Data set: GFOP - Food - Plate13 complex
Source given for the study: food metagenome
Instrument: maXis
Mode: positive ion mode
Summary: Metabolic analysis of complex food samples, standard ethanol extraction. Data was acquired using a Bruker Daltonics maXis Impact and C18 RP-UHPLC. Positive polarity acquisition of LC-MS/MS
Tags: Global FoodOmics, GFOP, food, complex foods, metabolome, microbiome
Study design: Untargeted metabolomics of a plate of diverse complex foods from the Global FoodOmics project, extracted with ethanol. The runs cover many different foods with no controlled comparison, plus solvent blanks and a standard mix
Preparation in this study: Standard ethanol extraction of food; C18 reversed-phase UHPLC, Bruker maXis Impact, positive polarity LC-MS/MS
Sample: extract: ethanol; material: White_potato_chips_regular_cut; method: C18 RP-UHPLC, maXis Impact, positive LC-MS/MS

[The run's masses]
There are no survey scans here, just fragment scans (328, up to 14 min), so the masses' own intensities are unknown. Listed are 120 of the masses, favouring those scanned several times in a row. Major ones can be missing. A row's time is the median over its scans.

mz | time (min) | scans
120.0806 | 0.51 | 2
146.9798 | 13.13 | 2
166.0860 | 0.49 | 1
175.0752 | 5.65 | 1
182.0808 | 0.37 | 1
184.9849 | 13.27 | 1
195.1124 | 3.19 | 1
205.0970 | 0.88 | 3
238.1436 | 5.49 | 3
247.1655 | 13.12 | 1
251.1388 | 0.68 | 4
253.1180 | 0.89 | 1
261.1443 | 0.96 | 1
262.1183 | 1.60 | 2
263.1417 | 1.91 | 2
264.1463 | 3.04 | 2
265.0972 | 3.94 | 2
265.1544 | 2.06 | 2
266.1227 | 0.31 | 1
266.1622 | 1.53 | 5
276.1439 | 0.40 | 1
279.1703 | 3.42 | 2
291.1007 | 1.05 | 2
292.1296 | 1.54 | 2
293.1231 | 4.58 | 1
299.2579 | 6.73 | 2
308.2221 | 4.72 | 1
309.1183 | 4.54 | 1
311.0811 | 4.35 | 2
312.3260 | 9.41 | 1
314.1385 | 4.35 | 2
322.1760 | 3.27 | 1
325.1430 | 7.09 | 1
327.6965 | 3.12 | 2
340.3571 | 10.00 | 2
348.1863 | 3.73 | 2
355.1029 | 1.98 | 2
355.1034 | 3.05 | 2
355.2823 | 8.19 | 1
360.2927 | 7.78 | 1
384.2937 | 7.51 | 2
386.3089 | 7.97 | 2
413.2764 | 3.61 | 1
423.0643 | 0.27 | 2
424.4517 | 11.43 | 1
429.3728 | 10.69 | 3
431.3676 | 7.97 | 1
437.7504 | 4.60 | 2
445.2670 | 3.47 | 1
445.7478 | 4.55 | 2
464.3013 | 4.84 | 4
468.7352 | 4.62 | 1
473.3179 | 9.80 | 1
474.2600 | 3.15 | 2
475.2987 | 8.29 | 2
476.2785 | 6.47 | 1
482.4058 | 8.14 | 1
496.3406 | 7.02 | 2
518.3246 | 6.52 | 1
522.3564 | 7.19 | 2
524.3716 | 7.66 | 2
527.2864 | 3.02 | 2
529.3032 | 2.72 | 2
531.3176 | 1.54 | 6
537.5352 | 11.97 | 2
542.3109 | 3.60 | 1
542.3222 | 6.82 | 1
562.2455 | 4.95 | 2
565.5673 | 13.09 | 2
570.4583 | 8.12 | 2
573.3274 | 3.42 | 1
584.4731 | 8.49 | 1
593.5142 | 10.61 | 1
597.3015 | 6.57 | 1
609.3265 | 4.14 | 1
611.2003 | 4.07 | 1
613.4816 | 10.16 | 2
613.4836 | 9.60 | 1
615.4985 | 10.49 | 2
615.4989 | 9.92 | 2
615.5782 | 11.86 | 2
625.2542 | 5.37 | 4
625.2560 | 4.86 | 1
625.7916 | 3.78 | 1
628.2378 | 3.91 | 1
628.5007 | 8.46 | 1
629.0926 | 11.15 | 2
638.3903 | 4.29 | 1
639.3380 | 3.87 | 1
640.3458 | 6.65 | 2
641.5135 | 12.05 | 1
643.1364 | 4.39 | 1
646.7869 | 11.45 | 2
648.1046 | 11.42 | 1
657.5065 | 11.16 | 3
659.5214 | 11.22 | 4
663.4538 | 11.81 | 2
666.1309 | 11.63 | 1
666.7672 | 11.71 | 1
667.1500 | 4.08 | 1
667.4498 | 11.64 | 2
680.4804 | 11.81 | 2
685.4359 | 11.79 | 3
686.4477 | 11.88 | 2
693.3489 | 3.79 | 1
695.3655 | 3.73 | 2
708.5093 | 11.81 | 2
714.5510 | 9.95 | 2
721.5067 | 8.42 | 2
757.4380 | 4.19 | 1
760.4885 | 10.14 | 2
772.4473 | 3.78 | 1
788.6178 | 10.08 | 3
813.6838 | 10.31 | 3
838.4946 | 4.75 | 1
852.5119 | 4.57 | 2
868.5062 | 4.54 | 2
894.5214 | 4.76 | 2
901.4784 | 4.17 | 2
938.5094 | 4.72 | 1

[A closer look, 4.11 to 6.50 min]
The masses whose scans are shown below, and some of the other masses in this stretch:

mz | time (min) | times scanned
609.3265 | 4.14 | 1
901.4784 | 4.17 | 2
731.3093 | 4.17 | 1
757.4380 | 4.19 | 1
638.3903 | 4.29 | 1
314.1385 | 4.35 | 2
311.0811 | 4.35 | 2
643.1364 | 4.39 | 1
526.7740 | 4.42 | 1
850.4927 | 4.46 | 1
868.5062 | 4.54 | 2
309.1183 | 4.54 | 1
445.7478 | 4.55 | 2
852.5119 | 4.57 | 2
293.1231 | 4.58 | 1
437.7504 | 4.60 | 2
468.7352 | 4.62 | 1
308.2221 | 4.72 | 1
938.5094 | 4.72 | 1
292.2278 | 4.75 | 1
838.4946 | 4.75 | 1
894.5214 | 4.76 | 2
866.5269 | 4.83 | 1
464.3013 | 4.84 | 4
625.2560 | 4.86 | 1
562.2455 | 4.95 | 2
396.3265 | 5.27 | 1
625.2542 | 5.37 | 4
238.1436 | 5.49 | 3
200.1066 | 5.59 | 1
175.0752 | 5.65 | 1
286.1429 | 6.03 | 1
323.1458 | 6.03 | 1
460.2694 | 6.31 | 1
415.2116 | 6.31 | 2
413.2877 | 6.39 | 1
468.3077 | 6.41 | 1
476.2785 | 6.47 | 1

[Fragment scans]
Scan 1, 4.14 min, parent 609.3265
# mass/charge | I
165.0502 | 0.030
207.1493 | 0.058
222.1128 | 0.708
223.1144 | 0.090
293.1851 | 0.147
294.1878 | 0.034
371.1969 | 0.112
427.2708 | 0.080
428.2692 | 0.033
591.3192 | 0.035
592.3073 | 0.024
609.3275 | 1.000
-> Likely formula C33H44N4O7 ([M+H]+, ion C33H45N4O7+). Confidence 0.80.
Fragment ions:
165.0502: C4H9N2O5+
207.1493: C12H19N2O+
222.1128: C12H16NO3+
293.1851: C16H25N2O3+
371.1969: C21H27N2O4+
428.2692: C28H34N3O+
591.3192: C33H43N4O6+ (H2O lost)
609.3275: C33H45N4O7+ precursor

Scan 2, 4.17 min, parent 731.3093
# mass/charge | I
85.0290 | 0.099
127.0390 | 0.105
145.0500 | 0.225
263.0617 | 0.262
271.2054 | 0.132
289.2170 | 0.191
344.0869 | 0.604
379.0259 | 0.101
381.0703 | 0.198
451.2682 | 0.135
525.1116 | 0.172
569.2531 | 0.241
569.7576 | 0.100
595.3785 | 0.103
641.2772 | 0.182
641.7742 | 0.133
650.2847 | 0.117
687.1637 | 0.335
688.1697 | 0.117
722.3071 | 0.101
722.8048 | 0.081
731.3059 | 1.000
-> Fragments with one fitting formula: 127.0390 C6H7O3+, 85.0290 C4H5O2+. No confident formula. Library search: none.

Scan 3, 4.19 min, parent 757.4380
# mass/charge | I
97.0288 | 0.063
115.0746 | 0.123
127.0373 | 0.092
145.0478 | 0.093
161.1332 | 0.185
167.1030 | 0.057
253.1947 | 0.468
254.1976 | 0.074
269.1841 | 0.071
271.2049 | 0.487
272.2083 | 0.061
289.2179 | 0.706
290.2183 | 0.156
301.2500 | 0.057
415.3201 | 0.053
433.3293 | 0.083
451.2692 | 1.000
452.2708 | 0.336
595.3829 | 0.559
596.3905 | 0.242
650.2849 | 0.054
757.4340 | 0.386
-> Tentatively CC1CCC2(OC1)OC1CC3C4CC(OC5OC(CO)C(OC6OC(CO)C(O)C(O)C6O)C(O)C5O)C5CC(O)CCC5(C)C4CCC3(C)C1C2C or a related isomer (C39H64O14, [M+H]+). Confidence 0.51. Class: Steroids and steroid derivatives.
Fragment ions:
97.0288: C5H5O2+
115.0746: C6H11O2+
161.1332: C12H17+
253.1947: C19H25+
271.2049: C19H27O+
415.3201: C27H43O3+
433.3293: C27H45O4+
451.2692: C25H39O7+
595.3829: C33H55O9+
596.3905: C33H56O9+•
757.4340: C39H65O14+ precursor

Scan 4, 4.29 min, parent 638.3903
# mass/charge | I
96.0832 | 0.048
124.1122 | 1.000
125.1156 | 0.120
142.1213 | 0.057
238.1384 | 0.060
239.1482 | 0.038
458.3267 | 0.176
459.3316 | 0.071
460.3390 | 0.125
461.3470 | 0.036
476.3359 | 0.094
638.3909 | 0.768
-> Losses from the precursor: C6H12O6 to 458.3267. Fragments with one fitting formula: 124.1122 C8H14N+. No confident formula. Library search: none.

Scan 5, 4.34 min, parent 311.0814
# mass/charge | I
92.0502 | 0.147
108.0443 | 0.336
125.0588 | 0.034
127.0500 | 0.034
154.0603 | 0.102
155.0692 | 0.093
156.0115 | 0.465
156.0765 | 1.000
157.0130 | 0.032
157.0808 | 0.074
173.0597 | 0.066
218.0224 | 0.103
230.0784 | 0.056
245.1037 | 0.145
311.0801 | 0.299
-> [M+H]+ of C12H14N4O4S, probably Sulfadimethoxine, COc1cc(NS(=O)(=O)c2ccc(N)cc2)nc(OC)n1. Confidence 0.79. Class: Benzene and substituted derivatives.
Structure candidates for C12H14N4O4S [M+H]+, most likely first:
Sulfadimethoxine, COc1cc(NS(=O)(=O)c2ccc(N)cc2)nc(OC)n1: 0.79
sulphamoprine, COc1cc(OC)nc(NS(=O)(=O)c2ccc(N)cc2)n1: 0.09
Sulfadoxine, COc1ncnc(NS(=O)(=O)c2ccc(N)cc2)c1OC: 0.05
something else: 0.07
Fragment ions:
92.0502: C6H6N+
108.0443: C6H6NO+
154.0603: C6H8N3O2+
155.0692: C8H11O3+
156.0115: C6H6NO2S+
156.0765: C6H10N3O2+
218.0224: C6H8N3O4S+ (C6H7N lost)
245.1037: C12H13N4O2+ (H2O2S lost)
311.0801: C12H15N4O4S+ precursor

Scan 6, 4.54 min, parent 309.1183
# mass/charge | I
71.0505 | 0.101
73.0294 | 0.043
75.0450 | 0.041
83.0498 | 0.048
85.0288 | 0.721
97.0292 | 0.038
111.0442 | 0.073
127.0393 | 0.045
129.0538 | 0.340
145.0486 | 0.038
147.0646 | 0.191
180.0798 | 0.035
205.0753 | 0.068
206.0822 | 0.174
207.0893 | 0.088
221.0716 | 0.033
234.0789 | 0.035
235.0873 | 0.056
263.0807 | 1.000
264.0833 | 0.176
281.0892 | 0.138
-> Best ion formula, uncertain: C12H21O9+.

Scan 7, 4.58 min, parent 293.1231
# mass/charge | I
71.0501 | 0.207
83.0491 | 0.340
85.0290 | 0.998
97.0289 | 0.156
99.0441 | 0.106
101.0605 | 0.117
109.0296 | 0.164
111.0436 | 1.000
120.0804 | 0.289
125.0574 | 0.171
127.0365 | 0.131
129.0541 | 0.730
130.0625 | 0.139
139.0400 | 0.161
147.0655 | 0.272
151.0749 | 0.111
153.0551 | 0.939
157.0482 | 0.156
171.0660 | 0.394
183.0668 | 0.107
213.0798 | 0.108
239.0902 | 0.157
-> Losses from the precursor: 3 H2O to 239.0902, C6H10O4 to 147.0655. Fragments with one fitting formula: 120.0804 C8H10N+, 99.0441 C5H7O2+, 97.0289 C5H5O2+, 85.0290 C4H5O2+, 83.0491 C5H7O+. Possible markers: 120.0804 (phenylalanine immonium). No confident formula. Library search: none.

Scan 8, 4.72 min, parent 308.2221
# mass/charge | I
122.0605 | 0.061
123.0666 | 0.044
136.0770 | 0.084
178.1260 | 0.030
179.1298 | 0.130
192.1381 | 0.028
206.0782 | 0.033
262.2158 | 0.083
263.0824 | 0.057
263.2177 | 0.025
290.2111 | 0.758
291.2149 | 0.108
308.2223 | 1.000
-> Likely formula C18H29NO3 ([M+H]+, ion C18H30NO3+). This scan alone may not settle the call. Confidence 0.91.
Structure candidates for C18H29NO3 [M+H]+, most likely first:
1-hydroxy-12-(5-hydroxy-6-methylpyridin-2-yl)dodecan-6-one, Cc1nc(CCCCCCC(=O)CCCCCO)ccc1O: 0.05
12-(4-hydroxyanilino)dodecanoic acid, O=C(O)CCCCCCCCCCCNc1ccc(O)cc1: 0.03
O=C(O)CC1(CN2CC3(CCCCC3)CC2=O)CCCCC1: 0.03
something else: 0.89
Fragment ions:
122.0605: C7H8NO+
179.1298: C11H17NO+•
262.2158: C17H28NO+ (CH2O2 lost)
290.2111: C18H28NO2+ (H2O lost)
308.2223: C18H30NO3+ precursor

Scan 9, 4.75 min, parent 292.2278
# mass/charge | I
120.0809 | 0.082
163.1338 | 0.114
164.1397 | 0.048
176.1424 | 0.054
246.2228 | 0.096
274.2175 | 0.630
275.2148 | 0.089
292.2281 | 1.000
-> Likely formula C18H29NO2 ([M+H]+, ion C18H30NO2+). Confidence 0.99.
Fragment ions:
120.0809: C8H10N+
176.1424: C12H18N+
274.2175: C18H28NO+ (H2O lost)
292.2281: C18H30NO2+ precursor

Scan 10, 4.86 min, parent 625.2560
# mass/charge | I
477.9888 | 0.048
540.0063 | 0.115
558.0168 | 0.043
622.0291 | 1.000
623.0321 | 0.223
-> Best ion formula, uncertain: C36H37N2O8+. Some main peaks are unassigned, so the spectrum may be mixed.

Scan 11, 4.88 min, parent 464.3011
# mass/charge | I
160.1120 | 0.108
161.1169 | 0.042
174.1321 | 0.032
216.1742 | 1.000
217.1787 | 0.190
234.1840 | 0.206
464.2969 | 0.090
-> Tentative formulas, best first: C26H42NO6+, score 0.72. Top candidate: [M+H]+ of C26H41NO6. Assuming C26H42NO6+: peaks explained: 234.1840 C15H24NO+, 216.1742 C15H22N+, 160.1120 C11H14N+. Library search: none.

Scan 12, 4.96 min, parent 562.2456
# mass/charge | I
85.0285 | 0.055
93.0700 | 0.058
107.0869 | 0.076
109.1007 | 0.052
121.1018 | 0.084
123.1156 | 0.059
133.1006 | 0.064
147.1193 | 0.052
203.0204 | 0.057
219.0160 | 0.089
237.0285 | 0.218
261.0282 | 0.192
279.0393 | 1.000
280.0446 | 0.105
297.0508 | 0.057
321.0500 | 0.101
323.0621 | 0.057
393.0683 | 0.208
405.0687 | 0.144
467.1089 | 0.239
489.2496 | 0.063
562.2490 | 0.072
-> Fragments with one fitting formula: 133.1006 C10H13+, 121.1018 C9H13+, 109.1007 C8H13+, 93.0700 C7H9+, 85.0285 C4H5O2+. No confident formula. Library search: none.

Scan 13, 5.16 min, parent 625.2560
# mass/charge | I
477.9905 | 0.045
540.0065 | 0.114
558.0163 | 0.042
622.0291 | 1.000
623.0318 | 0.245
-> Best ion formula, uncertain: C36H37N2O8+. Some main peaks are unassigned, so the spectrum may be mixed.

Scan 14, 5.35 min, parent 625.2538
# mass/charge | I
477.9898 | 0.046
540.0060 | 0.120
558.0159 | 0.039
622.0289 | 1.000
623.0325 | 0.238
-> Best ion formula, uncertain: C36H37N2O8+. Some main peaks are unassigned, so the spectrum may be mixed.

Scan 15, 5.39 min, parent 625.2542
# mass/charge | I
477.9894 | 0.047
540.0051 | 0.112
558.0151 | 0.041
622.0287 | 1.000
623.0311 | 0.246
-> Best ion formula, uncertain: C36H37N2O8+. Some main peaks are unassigned, so the spectrum may be mixed.

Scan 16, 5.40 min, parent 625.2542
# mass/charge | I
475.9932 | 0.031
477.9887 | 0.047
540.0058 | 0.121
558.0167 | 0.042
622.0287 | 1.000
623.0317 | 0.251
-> Best ion formula, uncertain: C36H37N2O8+. Some main peaks are unassigned, so the spectrum may be mixed.

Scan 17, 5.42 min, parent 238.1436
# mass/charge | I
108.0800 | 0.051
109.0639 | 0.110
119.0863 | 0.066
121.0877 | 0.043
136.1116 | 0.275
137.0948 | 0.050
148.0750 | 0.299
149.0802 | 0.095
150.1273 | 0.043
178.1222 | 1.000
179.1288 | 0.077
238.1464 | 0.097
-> Likely formula C13H19NO3 ([M+H]+, ion C13H20NO3+). Confidence 0.85.
Fragment ions:
108.0800: C7H10N+
109.0639: C7H9O+
119.0863: C9H11+
136.1116: C9H14N+
148.0750: C9H10NO+ (C4H10O2 lost)
150.1273: C10H16N+ (C3H4O3 lost)
178.1222: C11H16NO+ (C2H4O2 lost)

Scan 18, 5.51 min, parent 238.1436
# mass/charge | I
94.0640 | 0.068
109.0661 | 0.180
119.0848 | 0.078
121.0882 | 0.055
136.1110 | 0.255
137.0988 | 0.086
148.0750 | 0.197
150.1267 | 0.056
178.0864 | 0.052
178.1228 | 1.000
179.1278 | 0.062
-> Likely formula C13H19NO3 ([M+H]+, ion C13H20NO3+). Confidence 0.86.
Fragment ions:
94.0640: C6H8N+
119.0848: C9H11+
136.1110: C9H14N+
148.0750: C9H10NO+ (C4H10O2 lost)
150.1267: C10H16N+ (C3H4O3 lost)
178.0864: C10H12NO2+ (C3H8O lost)
178.1228: C11H16NO+ (C2H4O2 lost)

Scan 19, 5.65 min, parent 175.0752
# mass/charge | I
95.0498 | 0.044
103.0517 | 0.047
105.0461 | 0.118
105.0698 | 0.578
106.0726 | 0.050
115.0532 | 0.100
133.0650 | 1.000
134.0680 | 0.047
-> Ion formula C11H11O2+; adduct and structure open. Confidence 1.00.
Structure candidates for C11H12O3 [M+H-H2O]+, most likely first:
[4-[(1S)-1-hydroxyprop-2-enyl]phenyl] acetate, C=CC(O)c1ccc(OC(C)=O)cc1: 0.18
something else: 0.82
Fragment ions:
95.0498: C6H7O+ (C5H4O lost)
105.0698: C8H9+ (C3H2O2 lost)
115.0532: C9H7+ (C2H4O2 lost)
133.0650: C9H9O+ (C2H2O lost)

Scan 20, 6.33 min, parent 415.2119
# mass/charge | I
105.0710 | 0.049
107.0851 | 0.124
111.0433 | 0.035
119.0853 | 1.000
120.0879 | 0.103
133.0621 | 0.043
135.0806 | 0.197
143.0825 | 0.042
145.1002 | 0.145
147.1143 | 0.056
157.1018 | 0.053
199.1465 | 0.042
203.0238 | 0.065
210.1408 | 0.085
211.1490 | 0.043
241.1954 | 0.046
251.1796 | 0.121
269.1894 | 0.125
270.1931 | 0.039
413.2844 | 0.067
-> Ion formula C24H31O6+; adduct and structure open. Confidence 0.98.
Fragment ions:
107.0851: C8H11+
119.0853: C9H11+
135.0806: C9H11O+
145.1002: C11H13+
157.1018: C12H13+
211.1490: C16H19+
241.1954: C18H25+
251.1796: C19H23+
269.1894: C19H25O+

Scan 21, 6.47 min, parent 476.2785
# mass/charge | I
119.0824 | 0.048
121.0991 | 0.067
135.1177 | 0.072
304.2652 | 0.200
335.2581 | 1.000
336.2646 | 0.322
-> LPE 18:3, C23H42NO7P, [M+H]+; lysophosphatidylethanolamine by its class-specific fragments.
Fragment ions:
335.2581: C21H35O3+
336.2646: C17H39NO3P+

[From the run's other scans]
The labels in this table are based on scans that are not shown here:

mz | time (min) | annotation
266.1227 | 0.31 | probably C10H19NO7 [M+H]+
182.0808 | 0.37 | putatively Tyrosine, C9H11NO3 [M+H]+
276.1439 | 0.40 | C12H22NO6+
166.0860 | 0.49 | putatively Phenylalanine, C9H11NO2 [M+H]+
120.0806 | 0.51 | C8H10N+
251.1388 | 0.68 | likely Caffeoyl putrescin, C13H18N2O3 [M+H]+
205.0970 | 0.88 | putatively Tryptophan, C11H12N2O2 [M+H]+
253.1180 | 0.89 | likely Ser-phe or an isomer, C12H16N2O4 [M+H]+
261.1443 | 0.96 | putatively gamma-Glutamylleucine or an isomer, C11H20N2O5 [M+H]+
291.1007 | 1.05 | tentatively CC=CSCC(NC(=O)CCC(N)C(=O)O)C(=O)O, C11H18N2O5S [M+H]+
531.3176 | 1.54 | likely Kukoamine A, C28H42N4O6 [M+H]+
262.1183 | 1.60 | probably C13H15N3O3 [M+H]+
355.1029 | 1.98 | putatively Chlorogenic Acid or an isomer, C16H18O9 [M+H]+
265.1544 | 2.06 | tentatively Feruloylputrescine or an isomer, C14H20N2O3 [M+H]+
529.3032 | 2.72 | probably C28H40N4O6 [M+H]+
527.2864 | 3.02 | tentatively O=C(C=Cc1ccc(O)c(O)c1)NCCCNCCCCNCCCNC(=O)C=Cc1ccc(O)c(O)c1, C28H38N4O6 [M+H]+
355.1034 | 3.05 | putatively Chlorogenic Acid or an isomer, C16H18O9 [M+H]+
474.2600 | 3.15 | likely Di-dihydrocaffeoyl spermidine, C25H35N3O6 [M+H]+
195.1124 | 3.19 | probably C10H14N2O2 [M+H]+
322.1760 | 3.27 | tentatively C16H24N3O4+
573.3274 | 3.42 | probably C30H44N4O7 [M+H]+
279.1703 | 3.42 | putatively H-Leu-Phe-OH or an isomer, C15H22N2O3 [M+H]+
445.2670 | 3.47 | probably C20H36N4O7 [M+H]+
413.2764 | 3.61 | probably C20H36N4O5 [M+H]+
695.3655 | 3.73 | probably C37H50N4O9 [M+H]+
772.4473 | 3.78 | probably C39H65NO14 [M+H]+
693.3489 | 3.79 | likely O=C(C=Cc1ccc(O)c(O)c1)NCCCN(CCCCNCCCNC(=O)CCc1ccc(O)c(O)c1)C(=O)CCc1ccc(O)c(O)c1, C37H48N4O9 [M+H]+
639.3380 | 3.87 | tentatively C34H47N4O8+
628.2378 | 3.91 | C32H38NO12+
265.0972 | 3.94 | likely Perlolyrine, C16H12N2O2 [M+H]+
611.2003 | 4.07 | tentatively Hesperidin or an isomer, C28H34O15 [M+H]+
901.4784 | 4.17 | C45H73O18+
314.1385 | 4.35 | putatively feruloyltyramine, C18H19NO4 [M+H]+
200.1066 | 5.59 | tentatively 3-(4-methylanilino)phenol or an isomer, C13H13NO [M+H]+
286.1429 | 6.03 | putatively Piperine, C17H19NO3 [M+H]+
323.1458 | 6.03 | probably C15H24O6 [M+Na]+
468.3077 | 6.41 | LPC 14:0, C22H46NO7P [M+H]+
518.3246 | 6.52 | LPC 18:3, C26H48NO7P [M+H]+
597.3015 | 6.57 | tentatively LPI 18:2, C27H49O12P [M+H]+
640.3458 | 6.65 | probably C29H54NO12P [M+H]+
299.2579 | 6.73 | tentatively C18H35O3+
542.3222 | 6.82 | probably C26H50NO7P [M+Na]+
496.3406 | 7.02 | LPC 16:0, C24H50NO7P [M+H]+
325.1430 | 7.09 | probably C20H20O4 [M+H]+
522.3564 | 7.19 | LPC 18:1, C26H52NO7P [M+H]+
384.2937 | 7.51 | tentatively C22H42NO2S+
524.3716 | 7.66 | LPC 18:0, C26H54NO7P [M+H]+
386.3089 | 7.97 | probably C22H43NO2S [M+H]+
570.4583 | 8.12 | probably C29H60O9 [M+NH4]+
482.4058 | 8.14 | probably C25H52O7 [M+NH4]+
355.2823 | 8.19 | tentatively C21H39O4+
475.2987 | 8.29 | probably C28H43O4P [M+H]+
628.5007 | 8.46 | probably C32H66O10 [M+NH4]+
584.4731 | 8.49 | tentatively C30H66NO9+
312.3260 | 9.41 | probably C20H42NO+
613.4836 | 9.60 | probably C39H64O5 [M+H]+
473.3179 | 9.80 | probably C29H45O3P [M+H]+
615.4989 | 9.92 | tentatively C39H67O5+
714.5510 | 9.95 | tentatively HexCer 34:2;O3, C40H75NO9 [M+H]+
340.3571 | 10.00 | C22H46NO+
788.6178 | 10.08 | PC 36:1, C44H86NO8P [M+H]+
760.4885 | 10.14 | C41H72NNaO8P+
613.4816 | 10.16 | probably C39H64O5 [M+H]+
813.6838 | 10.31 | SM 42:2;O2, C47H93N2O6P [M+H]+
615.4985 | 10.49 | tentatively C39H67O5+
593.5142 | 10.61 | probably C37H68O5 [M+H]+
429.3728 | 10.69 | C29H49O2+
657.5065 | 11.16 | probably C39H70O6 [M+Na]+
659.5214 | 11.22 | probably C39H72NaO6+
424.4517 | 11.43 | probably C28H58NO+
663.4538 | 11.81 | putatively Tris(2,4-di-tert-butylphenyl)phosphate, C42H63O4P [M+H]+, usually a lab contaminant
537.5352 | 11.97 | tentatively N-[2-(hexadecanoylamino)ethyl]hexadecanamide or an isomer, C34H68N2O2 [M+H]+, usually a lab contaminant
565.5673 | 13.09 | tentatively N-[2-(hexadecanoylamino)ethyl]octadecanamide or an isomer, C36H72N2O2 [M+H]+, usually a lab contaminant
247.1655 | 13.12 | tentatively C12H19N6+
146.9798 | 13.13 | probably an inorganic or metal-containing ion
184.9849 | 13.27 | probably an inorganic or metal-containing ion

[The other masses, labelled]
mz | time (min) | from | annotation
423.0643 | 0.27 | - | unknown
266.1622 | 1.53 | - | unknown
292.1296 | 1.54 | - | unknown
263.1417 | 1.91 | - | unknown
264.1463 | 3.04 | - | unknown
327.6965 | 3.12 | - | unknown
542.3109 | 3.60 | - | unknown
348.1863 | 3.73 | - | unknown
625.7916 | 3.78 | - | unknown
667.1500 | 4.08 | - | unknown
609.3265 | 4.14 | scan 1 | probably C33H44N4O7 [M+H]+
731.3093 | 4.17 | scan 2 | unknown
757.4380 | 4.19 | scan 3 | tentatively CC1CCC2(OC1)OC1CC3C4CC(OC5OC(CO)C(OC6OC(CO)C(O)C(O)C6O)C(O)C5O)C5CC(O)CCC5(C)C4CCC3(C)C1C2C or an isomer, C39H64O14 [M+H]+
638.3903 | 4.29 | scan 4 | unknown
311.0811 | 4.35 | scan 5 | likely Sulfadimethoxine, C12H14N4O4S [M+H]+, often an added standard
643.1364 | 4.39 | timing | probably [2M+Na]+ of the molecule that gives 311.0811 (likely Sulfadimethoxine), often an added standard
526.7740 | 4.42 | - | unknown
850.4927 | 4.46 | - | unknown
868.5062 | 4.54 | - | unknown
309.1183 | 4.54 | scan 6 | tentatively C12H21O9+
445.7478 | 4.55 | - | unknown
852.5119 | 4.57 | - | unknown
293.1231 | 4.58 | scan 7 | unknown
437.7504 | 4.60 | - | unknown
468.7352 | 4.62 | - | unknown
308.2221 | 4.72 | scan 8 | probably C18H29NO3 [M+H]+
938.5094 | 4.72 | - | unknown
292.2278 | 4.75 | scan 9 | probably C18H29NO2 [M+H]+
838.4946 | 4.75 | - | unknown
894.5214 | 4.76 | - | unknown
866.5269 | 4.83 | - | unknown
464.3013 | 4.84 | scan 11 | unknown
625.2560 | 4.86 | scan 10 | tentatively C36H37N2O8+ (the spectrum may be mixed)
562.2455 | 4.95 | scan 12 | unknown
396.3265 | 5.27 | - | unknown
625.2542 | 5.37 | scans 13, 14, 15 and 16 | tentatively C36H37N2O8+ (the spectrum may be mixed)
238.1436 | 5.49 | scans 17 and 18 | probably C13H19NO3 [M+H]+
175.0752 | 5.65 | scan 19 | C11H11O2+
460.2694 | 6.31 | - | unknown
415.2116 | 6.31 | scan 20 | C24H31O6+
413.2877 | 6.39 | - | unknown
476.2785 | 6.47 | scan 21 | LPE 18:3, C23H42NO7P [M+H]+
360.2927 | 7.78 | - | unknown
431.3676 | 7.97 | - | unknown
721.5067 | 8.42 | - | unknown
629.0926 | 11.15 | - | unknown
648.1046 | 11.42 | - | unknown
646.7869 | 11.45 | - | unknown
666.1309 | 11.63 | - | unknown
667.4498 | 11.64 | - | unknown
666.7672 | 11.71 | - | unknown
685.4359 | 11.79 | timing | probably [M+Na]+ of the molecule that gives 663.4538 (putatively Tris(2,4-di-tert-butylphenyl)phosphate), usually a lab contaminant
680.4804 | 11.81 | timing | probably [M+NH4]+ of the molecule that gives 663.4538 (putatively Tris(2,4-di-tert-butylphenyl)phosphate), usually a lab contaminant
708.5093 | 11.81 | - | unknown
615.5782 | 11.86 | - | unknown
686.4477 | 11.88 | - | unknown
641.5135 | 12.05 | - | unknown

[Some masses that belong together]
- At 4.35 min, 2 masses probably come from one molecule, likely Sulfadimethoxine (C12H14N4O4S), often an added standard: 311.0811 [M+H]+ and 643.1364 [2M+Na]+.
- At 11.81 min, 3 masses probably come from one molecule, putatively Tris(2,4-di-tert-butylphenyl)phosphate (C42H63O4P), usually a lab contaminant: 663.4538 [M+H]+, 685.4359 [M+Na]+ and 680.4804 [M+NH4]+.